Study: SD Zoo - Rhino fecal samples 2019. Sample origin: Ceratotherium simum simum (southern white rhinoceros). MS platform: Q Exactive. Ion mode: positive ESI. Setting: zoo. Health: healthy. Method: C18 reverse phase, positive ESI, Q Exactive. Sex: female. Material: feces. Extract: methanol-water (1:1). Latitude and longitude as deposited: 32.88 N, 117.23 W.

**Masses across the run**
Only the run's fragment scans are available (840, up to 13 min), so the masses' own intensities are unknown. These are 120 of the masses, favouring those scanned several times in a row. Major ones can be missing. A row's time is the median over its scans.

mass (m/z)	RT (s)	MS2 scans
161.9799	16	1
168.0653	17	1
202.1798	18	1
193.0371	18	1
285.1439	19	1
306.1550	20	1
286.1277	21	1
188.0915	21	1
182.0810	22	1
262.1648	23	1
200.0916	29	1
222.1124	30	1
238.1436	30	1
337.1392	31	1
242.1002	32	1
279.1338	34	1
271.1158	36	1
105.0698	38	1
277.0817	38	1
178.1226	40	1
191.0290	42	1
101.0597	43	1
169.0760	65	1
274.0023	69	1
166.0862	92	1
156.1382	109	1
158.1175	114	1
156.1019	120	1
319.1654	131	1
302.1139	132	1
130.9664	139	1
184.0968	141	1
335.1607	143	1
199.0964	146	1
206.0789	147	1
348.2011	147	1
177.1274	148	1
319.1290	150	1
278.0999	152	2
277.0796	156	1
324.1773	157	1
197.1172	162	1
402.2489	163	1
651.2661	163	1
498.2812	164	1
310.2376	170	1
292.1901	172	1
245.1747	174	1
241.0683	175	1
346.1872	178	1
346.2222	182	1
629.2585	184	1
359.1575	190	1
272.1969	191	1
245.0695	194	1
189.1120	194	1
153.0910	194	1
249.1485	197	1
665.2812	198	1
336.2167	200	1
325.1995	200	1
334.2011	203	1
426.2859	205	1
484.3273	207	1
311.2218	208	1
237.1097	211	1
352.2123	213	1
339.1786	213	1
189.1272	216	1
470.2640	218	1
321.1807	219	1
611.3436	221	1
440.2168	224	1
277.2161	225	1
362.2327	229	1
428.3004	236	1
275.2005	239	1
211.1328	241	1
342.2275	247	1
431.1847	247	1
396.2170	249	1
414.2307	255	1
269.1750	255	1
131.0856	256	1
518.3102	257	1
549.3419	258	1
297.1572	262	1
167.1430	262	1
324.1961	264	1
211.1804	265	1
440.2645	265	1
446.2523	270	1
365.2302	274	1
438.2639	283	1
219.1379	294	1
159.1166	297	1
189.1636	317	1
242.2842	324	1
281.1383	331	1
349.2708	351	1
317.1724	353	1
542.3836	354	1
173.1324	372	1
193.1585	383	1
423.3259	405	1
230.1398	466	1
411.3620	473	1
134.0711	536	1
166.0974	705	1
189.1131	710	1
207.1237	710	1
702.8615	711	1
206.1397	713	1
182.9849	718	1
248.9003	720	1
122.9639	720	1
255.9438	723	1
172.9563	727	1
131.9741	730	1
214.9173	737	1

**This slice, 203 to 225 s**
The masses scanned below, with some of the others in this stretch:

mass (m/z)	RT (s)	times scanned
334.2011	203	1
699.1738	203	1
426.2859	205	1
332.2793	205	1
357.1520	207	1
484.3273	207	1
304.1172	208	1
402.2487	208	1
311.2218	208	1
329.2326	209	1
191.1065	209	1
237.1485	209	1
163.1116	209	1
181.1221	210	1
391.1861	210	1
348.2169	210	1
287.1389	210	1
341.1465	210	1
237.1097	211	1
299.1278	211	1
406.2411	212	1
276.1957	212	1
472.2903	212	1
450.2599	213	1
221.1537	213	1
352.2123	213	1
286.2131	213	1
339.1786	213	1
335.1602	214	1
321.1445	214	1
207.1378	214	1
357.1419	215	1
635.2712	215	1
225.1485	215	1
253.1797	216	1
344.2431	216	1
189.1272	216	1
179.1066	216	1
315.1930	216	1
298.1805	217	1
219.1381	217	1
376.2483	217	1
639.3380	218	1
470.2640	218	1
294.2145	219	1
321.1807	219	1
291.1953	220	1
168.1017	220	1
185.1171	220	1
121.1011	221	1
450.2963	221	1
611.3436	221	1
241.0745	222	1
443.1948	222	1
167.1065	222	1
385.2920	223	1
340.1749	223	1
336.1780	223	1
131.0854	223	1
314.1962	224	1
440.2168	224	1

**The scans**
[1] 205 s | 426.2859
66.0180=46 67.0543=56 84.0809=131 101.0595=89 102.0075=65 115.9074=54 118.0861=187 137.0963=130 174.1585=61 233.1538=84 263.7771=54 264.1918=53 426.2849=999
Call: Best ion formula, uncertain: C23H40NO6+. This scan alone may not settle the call.
Annotated peaks: m/z 426.2849 C23H40NO6+ (precursor); m/z 233.1538 C15H21O2+; m/z 137.0963 C9H13O+; m/z 118.0861 C5H12NO2+; m/z 101.0595 C5H9O2+; m/z 84.0809 C5H10N+; m/z 67.0543 C5H7+

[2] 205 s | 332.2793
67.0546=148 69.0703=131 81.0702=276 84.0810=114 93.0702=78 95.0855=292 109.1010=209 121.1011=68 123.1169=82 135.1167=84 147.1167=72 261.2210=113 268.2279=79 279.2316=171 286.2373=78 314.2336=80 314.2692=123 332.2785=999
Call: The ion is C18H38NO4+. Likely class: Fatty Acyls.
Annotated peaks: m/z 332.2785 C18H38NO4+ (precursor); m/z 314.2692 C18H36NO3+ (loss of H2O); m/z 286.2373 C16H32NO3+ (loss of C2H6O); m/z 279.2316 C18H31O2+ (loss of 2 H2O + NH3); m/z 268.2279 C16H30NO2+; m/z 261.2210 C18H29O+; m/z 147.1167 C11H15+; m/z 135.1167 C10H15+; m/z 123.1169 C9H15+; m/z 121.1011 C9H13+; m/z 109.1010 C8H13+; m/z 95.0855 C7H11+; m/z 93.0702 C7H9+; m/z 84.0810 C5H10N+; m/z 81.0702 C6H9+; m/z 69.0703 C5H9+; m/z 67.0546 C5H7+

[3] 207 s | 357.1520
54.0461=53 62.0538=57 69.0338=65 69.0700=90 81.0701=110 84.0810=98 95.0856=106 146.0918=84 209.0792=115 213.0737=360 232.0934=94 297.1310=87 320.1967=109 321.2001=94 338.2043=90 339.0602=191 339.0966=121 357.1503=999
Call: Precursor loses C2H4O2 to 297.1310. By mass alone: 95.0856 C7H11+, 84.0810 C5H10N+, 81.0701 C6H9+, 69.0700 C5H9+, 69.0338 C4H5O+. Possible markers: 84.0810 (lysine or pipecolate immonium). Formula: undetermined. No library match.

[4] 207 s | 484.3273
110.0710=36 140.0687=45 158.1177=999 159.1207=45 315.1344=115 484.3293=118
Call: By mass alone: 158.1177 C8H16NO2+. Formula candidates: C26H46NO7+ 0.09. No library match.

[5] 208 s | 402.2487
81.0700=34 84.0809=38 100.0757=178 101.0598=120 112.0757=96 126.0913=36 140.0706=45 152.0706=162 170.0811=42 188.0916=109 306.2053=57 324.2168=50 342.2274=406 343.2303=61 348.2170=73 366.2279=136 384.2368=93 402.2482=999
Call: Likely formula C20H35NO7 ([M+H]+, ion C20H36NO7+).
Annotated peaks: m/z 402.2482 C20H36NO7+ (precursor); m/z 366.2279 C20H32NO5+ (loss of 2 H2O); m/z 348.2170 C20H30NO4+ (loss of 3 H2O); m/z 342.2274 C18H32NO5+ (loss of C2H4O2); m/z 324.2168 C18H30NO4+ (loss of C2H6O3); m/z 188.0916 C8H14NO4+; m/z 170.0811 C8H12NO3+; m/z 152.0706 C8H10NO2+; m/z 140.0706 C7H10NO2+; m/z 126.0913 C7H12NO+; m/z 112.0757 C6H10NO+; m/z 101.0598 C5H9O2+; m/z 100.0757 C5H10NO+; m/z 84.0809 C5H10N+; m/z 81.0700 C6H9+

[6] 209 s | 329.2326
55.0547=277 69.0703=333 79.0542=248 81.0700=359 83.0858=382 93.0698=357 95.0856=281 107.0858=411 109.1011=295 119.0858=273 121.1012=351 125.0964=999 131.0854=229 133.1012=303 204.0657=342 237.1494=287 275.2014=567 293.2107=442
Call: The ion is C18H33O5+.
Annotated peaks: m/z 293.2107 C18H29O3+ (loss of 2 H2O); m/z 275.2014 C18H27O2+ (loss of 3 H2O); m/z 133.1012 C10H13+; m/z 131.0854 C10H11+; m/z 125.0964 C8H13O+; m/z 121.1012 C9H13+; m/z 119.0858 C9H11+; m/z 109.1011 C8H13+; m/z 107.0858 C8H11+; m/z 95.0856 C7H11+; m/z 93.0698 C7H9+; m/z 83.0858 C6H11+; m/z 81.0700 C6H9+; m/z 79.0542 C6H7+; m/z 69.0703 C5H9+; m/z 55.0547 C4H7+

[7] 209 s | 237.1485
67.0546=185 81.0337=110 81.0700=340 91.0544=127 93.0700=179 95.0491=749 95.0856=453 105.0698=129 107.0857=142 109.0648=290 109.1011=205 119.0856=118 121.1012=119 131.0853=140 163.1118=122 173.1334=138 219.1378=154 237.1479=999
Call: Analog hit: FA 18:2;O3 | [M+H-2H2O]+ | delta -56.0626 | -C4H8. That gives C14H21O3+. The formula is firmer than the structure.
Annotated peaks: m/z 237.1479 C14H21O3+ (precursor); m/z 219.1378 C14H19O2+ (loss of H2O); m/z 173.1334 C13H17+ (loss of CH2O2 + H2O); m/z 163.1118 C11H15O+ (loss of C3H6O2); m/z 131.0853 C10H11+; m/z 121.1012 C9H13+; m/z 119.0856 C9H11+; m/z 109.1011 C8H13+; m/z 109.0648 C7H9O+; m/z 107.0857 C8H11+; m/z 105.0698 C8H9+; m/z 95.0856 C7H11+; m/z 95.0491 C6H7O+; m/z 93.0700 C7H9+; m/z 91.0544 C7H7+; m/z 81.0700 C6H9+; m/z 81.0337 C5H5O+; m/z 67.0546 C5H7+

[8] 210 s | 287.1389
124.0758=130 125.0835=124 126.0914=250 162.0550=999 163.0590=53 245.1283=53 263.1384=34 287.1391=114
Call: The ion is C16H19N2O3+.
Annotated peaks: m/z 287.1391 C16H19N2O3+ (precursor); m/z 245.1283 C14H17N2O2+ (loss of C2H2O); m/z 162.0550 C9H8NO2+; m/z 126.0914 C7H12NO+; m/z 124.0758 C7H10NO+

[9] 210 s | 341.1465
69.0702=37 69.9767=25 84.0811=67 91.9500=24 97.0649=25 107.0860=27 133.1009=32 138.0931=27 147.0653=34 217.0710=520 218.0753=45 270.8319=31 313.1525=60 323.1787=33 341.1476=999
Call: Best ion formula, uncertain: C17H22N2NaO4+. This ion alone may not settle the call.
Annotated peaks: m/z 341.1476 C17H22N2NaO4+ (precursor); m/z 313.1525 C16H22N2NaO3+ (loss of CO); m/z 217.0710 C10H12NNaO3+•; m/z 147.0653 C6H11O4+; m/z 133.1009 C10H13+; m/z 107.0860 C8H11+; m/z 97.0649 C6H9O+; m/z 84.0811 C5H10N+; m/z 69.0702 C5H9+

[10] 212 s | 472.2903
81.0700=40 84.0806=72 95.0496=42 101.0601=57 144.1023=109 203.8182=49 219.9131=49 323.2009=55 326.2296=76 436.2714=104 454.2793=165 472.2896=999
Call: Best ion formula, uncertain: C24H42NO8+.
Annotated peaks: m/z 472.2896 C24H42NO8+ (precursor); m/z 454.2793 C24H40NO7+ (loss of H2O); m/z 323.2009 C22H27O2+; m/z 144.1023 C7H14NO2+; m/z 101.0601 C5H9O2+; m/z 95.0496 C6H7O+; m/z 84.0806 C5H10N+; m/z 81.0700 C6H9+

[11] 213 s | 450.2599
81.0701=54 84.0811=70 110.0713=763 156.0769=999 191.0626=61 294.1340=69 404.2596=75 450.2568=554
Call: Formula candidates: C23H36N3O6+ 0.67. The first would be C23H35N3O6 as [M+H]+. If C23H36N3O6+: fragments: 294.1340 C15H20NO5+, 156.0769 C6H10N3O2+, 110.0713 C5H8N3+, 84.0811 C5H10N+, 81.0701 C6H9+. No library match.

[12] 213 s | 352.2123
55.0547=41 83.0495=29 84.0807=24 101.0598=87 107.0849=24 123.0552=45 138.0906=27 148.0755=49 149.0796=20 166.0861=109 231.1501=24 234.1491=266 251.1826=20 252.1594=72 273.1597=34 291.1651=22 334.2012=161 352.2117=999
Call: [M+H]+ of C19H29NO5; a weak lead is dipivefrin, CNCC(O)c1ccc(OC(=O)C(C)(C)C)c(OC(=O)C(C)(C)C)c1 or something close to it.
Chance of each structure for C19H29NO5 [M+H]+: dipivefrin, CNCC(O)c1ccc(OC(=O)C(C)(C)C)c(OC(=O)C(C)(C)C)c1 0.22; not listed 0.78
Annotated peaks: m/z 352.2117 C19H30NO5+ (precursor); m/z 334.2012 C19H28NO4+ (loss of H2O); m/z 252.1594 C14H22NO3+; m/z 234.1491 C14H20NO2+; m/z 166.0861 C9H12NO2+; m/z 148.0755 C9H10NO+; m/z 138.0906 C8H12NO+; m/z 107.0849 C8H11+; m/z 101.0598 C5H9O2+; m/z 84.0807 C5H10N+; m/z 83.0495 C5H7O+; m/z 55.0547 C4H7+

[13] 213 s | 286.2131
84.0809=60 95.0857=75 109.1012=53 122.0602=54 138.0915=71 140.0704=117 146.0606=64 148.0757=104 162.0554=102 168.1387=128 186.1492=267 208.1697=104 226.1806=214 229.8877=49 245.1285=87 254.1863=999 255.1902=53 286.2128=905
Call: Precursor loses CH4O to 254.1863. By mass alone: 168.1387 C10H18NO+, 140.0704 C7H10NO2+, 138.0915 C8H12NO+, 122.0602 C7H8NO+, 109.1012 C8H13+, 95.0857 C7H11+, 84.0809 C5H10N+. Formula candidates: C14H28N3O3+ 0.10. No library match.

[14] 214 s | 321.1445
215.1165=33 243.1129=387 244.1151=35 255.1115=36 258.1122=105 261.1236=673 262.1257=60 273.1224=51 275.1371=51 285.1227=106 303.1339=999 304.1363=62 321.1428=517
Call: Best ion formula, uncertain: C16H21N2O5+.
Annotated peaks: m/z 321.1428 C16H21N2O5+ (precursor); m/z 303.1339 C16H19N2O4+ (loss of H2O); m/z 285.1227 C16H17N2O3+ (loss of 2 H2O); m/z 261.1236 C14H17N2O3+ (loss of C2H4O2); m/z 258.1122 C15H16NO3+ (loss of CH5NO2); m/z 243.1129 C14H15N2O2+ (loss of C2H6O3)

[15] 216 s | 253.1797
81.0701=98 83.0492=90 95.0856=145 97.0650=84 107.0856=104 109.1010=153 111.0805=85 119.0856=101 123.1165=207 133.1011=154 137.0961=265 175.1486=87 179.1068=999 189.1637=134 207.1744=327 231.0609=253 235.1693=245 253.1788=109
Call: Likely formula C15H24O3 ([M+H]+, ion C15H25O3+).
Annotated peaks: m/z 253.1788 C15H25O3+ (precursor); m/z 235.1693 C15H23O2+ (loss of H2O); m/z 207.1744 C14H23O+ (loss of CH2O2); m/z 189.1637 C14H21+ (loss of CH2O2 + H2O); m/z 179.1068 C11H15O2+ (loss of C4H10O); m/z 175.1486 C13H19+ (loss of C2H6O3); m/z 137.0961 C9H13O+; m/z 133.1011 C10H13+; m/z 123.1165 C9H15+; m/z 119.0856 C9H11+; m/z 111.0805 C7H11O+; m/z 109.1010 C8H13+; m/z 107.0856 C8H11+; m/z 97.0650 C6H9O+; m/z 95.0856 C7H11+; m/z 83.0492 C5H7O+; m/z 81.0701 C6H9+

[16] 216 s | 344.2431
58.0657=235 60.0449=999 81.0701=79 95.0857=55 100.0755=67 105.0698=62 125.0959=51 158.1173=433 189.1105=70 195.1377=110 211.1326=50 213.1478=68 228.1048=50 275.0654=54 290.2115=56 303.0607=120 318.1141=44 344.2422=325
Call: The ion is C18H34NO5+.
Annotated peaks: m/z 344.2422 C18H34NO5+ (precursor); m/z 290.2115 C18H28NO2+ (loss of 3 H2O); m/z 213.1478 C12H21O3+; m/z 211.1326 C12H19O3+; m/z 195.1377 C12H19O2+; m/z 158.1173 C8H16NO2+; m/z 125.0959 C8H13O+; m/z 105.0698 C8H9+; m/z 100.0755 C5H10NO+; m/z 95.0857 C7H11+; m/z 81.0701 C6H9+; m/z 60.0449 C2H6NO+; m/z 58.0657 C3H8N+

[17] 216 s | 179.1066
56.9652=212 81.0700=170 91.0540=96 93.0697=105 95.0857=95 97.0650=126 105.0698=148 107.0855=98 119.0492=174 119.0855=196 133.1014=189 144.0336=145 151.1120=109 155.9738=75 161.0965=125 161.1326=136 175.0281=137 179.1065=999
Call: The ion is C11H15O2+.
Annotated peaks: m/z 179.1065 C11H15O2+ (precursor); m/z 161.0965 C11H13O+ (loss of H2O); m/z 151.1120 C10H15O+ (loss of CO); m/z 133.1014 C10H13+ (loss of CH2O2); m/z 119.0855 C9H11+ (loss of C2H4O2); m/z 119.0492 C8H7O+ (loss of C3H8O); m/z 107.0855 C8H11+ (loss of C3H4O2); m/z 105.0698 C8H9+ (loss of C3H6O2); m/z 97.0650 C6H9O+ (loss of C5H6O); m/z 95.0857 C7H11+ (loss of C4H4O2); m/z 93.0697 C7H9+ (loss of C4H6O2); m/z 91.0540 C7H7+ (loss of C4H8O2); m/z 81.0700 C6H9+ (loss of C5H6O2)

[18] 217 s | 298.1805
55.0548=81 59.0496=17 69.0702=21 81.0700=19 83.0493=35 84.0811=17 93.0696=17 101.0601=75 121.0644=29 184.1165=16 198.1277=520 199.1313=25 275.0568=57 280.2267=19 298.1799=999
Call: The ion is C19H24NO2+.
Annotated peaks: m/z 298.1799 C19H24NO2+ (precursor); m/z 198.1277 C14H16N+; m/z 121.0644 C8H9O+; m/z 101.0601 C5H9O2+; m/z 83.0493 C5H7O+; m/z 55.0548 C4H7+

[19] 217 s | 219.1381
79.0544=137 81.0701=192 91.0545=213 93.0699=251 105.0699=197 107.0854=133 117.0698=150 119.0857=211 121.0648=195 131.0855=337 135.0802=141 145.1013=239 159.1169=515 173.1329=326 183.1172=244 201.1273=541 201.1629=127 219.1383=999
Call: Precursor loses H2O to 201.1273, 2 H2O to 183.1172, CH2O2 to 173.1329, C2H4O2 to 159.1169. By mass alone: 173.1329 C13H17+, 159.1169 C12H15+, 145.1013 C11H13+, 135.0802 C9H11O+, 131.0855 C10H11+, 121.0648 C8H9O+, 119.0857 C9H11+, 117.0698 C9H9+, 107.0854 C8H11+, 105.0699 C8H9+, 93.0699 C7H9+, 91.0545 C7H7+, 81.0701 C6H9+, 79.0544 C6H7+. Possible markers: 91.0545 (benzyl or tropylium). Formula: undetermined. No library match.

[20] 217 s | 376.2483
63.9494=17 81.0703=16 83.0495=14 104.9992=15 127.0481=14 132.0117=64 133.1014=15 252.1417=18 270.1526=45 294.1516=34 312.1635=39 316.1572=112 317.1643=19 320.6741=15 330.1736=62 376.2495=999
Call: Best ion formula, uncertain: C22H34NO4+. This ion alone may not settle the call.

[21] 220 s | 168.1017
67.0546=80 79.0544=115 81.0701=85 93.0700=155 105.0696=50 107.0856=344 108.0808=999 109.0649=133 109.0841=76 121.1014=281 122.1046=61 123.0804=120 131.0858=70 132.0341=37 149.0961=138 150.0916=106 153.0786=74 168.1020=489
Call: The ion is C9H14NO2+.
Annotated peaks: m/z 168.1020 C9H14NO2+ (precursor); m/z 150.0916 C9H12NO+ (loss of H2O); m/z 123.0804 C8H11O+ (loss of CH3NO); m/z 109.0649 C7H9O+ (loss of C2H5NO); m/z 108.0808 C7H10N+ (loss of C2H4O2); m/z 107.0856 C8H11+ (loss of CH3NO2); m/z 105.0696 C8H9+ (loss of CH5NO2); m/z 93.0700 C7H9+ (loss of C2H5NO2); m/z 81.0701 C6H9+ (loss of C3H5NO2); m/z 79.0544 C6H7+ (loss of C3H7NO2); m/z 67.0546 C5H7+

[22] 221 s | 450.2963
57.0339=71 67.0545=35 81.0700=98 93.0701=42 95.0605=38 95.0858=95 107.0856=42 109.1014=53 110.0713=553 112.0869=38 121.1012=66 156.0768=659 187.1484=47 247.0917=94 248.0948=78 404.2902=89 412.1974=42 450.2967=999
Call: Likely formula C24H39N3O5 ([M+H]+, ion C24H40N3O5+). Likely class: Carboxylic acids and derivatives. This scan alone may not settle the call.
Annotated peaks: m/z 450.2967 C24H40N3O5+ (precursor); m/z 404.2902 C23H38N3O3+ (loss of CH2O2); m/z 187.1484 C14H19+; m/z 156.0768 C6H10N3O2+; m/z 121.1012 C9H13+; m/z 112.0869 C5H10N3+; m/z 110.0713 C5H8N3+; m/z 109.1014 C8H13+; m/z 107.0856 C8H11+; m/z 95.0858 C7H11+; m/z 95.0605 C5H7N2+; m/z 93.0701 C7H9+; m/z 81.0700 C6H9+; m/z 67.0545 C5H7+; m/z 57.0339 C3H5O+

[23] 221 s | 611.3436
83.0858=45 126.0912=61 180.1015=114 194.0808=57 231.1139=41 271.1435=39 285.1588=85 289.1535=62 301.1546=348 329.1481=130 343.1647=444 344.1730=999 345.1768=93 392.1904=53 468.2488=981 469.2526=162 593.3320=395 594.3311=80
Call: Likely formula C33H46N4O7 ([M+H]+, ion C33H47N4O7+). Likely class: Tetrapyrroles and derivatives.
Annotated peaks: m/z 593.3320 C33H45N4O6+ (loss of H2O); m/z 468.2488 C26H34N3O5+; m/z 344.1730 C19H24N2O4+•; m/z 343.1647 C19H23N2O4+; m/z 301.1546 C17H21N2O3+; m/z 285.1588 C17H21N2O2+; m/z 194.0808 C10H12NO3+; m/z 180.1015 C10H14NO2+; m/z 126.0912 C7H12NO+; m/z 83.0858 C6H11+

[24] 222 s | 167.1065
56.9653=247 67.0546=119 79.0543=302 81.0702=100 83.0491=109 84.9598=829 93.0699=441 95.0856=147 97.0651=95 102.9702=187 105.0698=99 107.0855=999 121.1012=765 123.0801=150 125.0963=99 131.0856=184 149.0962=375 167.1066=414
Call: The ion is C10H15O2+.
Annotated peaks: m/z 167.1066 C10H15O2+ (precursor); m/z 149.0962 C10H13O+ (loss of H2O); m/z 131.0856 C10H11+ (loss of 2 H2O); m/z 125.0963 C8H13O+ (loss of C2H2O); m/z 123.0801 C8H11O+ (loss of C2H4O); m/z 121.1012 C9H13+ (loss of CH2O2); m/z 107.0855 C8H11+ (loss of C2H4O2); m/z 105.0698 C8H9+ (loss of C2H6O2); m/z 97.0651 C6H9O+ (loss of C4H6O); m/z 95.0856 C7H11+ (loss of C3H4O2); m/z 93.0699 C7H9+ (loss of C3H6O2); m/z 83.0491 C5H7O+ (loss of C5H8O); m/z 81.0702 C6H9+ (loss of C4H6O2); m/z 79.0543 C6H7+ (loss of C4H8O2); m/z 67.0546 C5H7+

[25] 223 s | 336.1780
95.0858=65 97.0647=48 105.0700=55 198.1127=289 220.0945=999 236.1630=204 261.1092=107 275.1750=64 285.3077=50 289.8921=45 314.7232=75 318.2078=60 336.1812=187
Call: The ion is C16H27NNaO5+. This ion alone may not settle the call.
Annotated peaks: m/z 336.1812 C16H27NNaO5+ (precursor); m/z 261.1092 C13H18NaO4+ (loss of C3H9NO); m/z 236.1630 C12H23NNaO2+; m/z 220.0945 C10H15NNaO3+; m/z 198.1127 C10H16NO3+; m/z 105.0700 C8H9+; m/z 97.0647 C6H9O+; m/z 95.0858 C7H11+

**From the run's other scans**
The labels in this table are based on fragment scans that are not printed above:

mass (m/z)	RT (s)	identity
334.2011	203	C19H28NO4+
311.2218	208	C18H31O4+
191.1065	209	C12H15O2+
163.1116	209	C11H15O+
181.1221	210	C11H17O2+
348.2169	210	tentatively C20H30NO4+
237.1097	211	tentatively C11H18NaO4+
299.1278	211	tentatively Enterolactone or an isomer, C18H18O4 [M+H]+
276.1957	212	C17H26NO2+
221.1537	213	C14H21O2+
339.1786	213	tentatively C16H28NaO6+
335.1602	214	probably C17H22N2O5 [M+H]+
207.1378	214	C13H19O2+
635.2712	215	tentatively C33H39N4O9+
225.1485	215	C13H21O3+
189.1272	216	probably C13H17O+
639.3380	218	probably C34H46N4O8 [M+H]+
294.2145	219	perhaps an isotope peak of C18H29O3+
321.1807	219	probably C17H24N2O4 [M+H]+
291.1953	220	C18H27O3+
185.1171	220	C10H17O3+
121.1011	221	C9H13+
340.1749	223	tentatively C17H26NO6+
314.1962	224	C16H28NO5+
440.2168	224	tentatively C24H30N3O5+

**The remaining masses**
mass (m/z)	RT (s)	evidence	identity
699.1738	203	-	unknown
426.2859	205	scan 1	tentatively C23H40NO6+
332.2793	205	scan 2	C18H38NO4+
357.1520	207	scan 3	unknown
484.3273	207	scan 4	unknown
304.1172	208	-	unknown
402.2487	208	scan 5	probably C20H35NO7 [M+H]+
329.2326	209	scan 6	C18H33O5+
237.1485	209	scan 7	C14H21O3+
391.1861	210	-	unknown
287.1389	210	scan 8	C16H19N2O3+
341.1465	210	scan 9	tentatively C17H22N2NaO4+
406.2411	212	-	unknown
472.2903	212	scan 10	tentatively C24H42NO8+
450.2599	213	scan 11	unknown
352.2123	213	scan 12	tentatively dipivefrin or an isomer, C19H29NO5 [M+H]+
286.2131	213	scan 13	unknown
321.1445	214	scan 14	tentatively C16H21N2O5+
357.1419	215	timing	probably [M+Na]+ of the molecule that gives 335.1602 (C17H22N2O5)
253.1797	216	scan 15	probably C15H24O3 [M+H]+
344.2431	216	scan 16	C18H34NO5+
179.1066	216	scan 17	C11H15O2+
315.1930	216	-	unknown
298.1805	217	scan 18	C19H24NO2+
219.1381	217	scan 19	unknown
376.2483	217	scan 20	tentatively C22H34NO4+
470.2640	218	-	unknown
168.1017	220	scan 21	C9H14NO2+
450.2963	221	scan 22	probably C24H39N3O5 [M+H]+
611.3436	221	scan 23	probably C33H46N4O7 [M+H]+
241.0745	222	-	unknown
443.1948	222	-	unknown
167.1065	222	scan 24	C10H15O2+
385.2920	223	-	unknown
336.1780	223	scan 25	probably C16H27NNaO5+
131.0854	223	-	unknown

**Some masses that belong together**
- At 214 s, 2 masses probably come from one molecule, C17H22N2O5: 335.1602 [M+H]+ and 357.1419 [M+Na]+.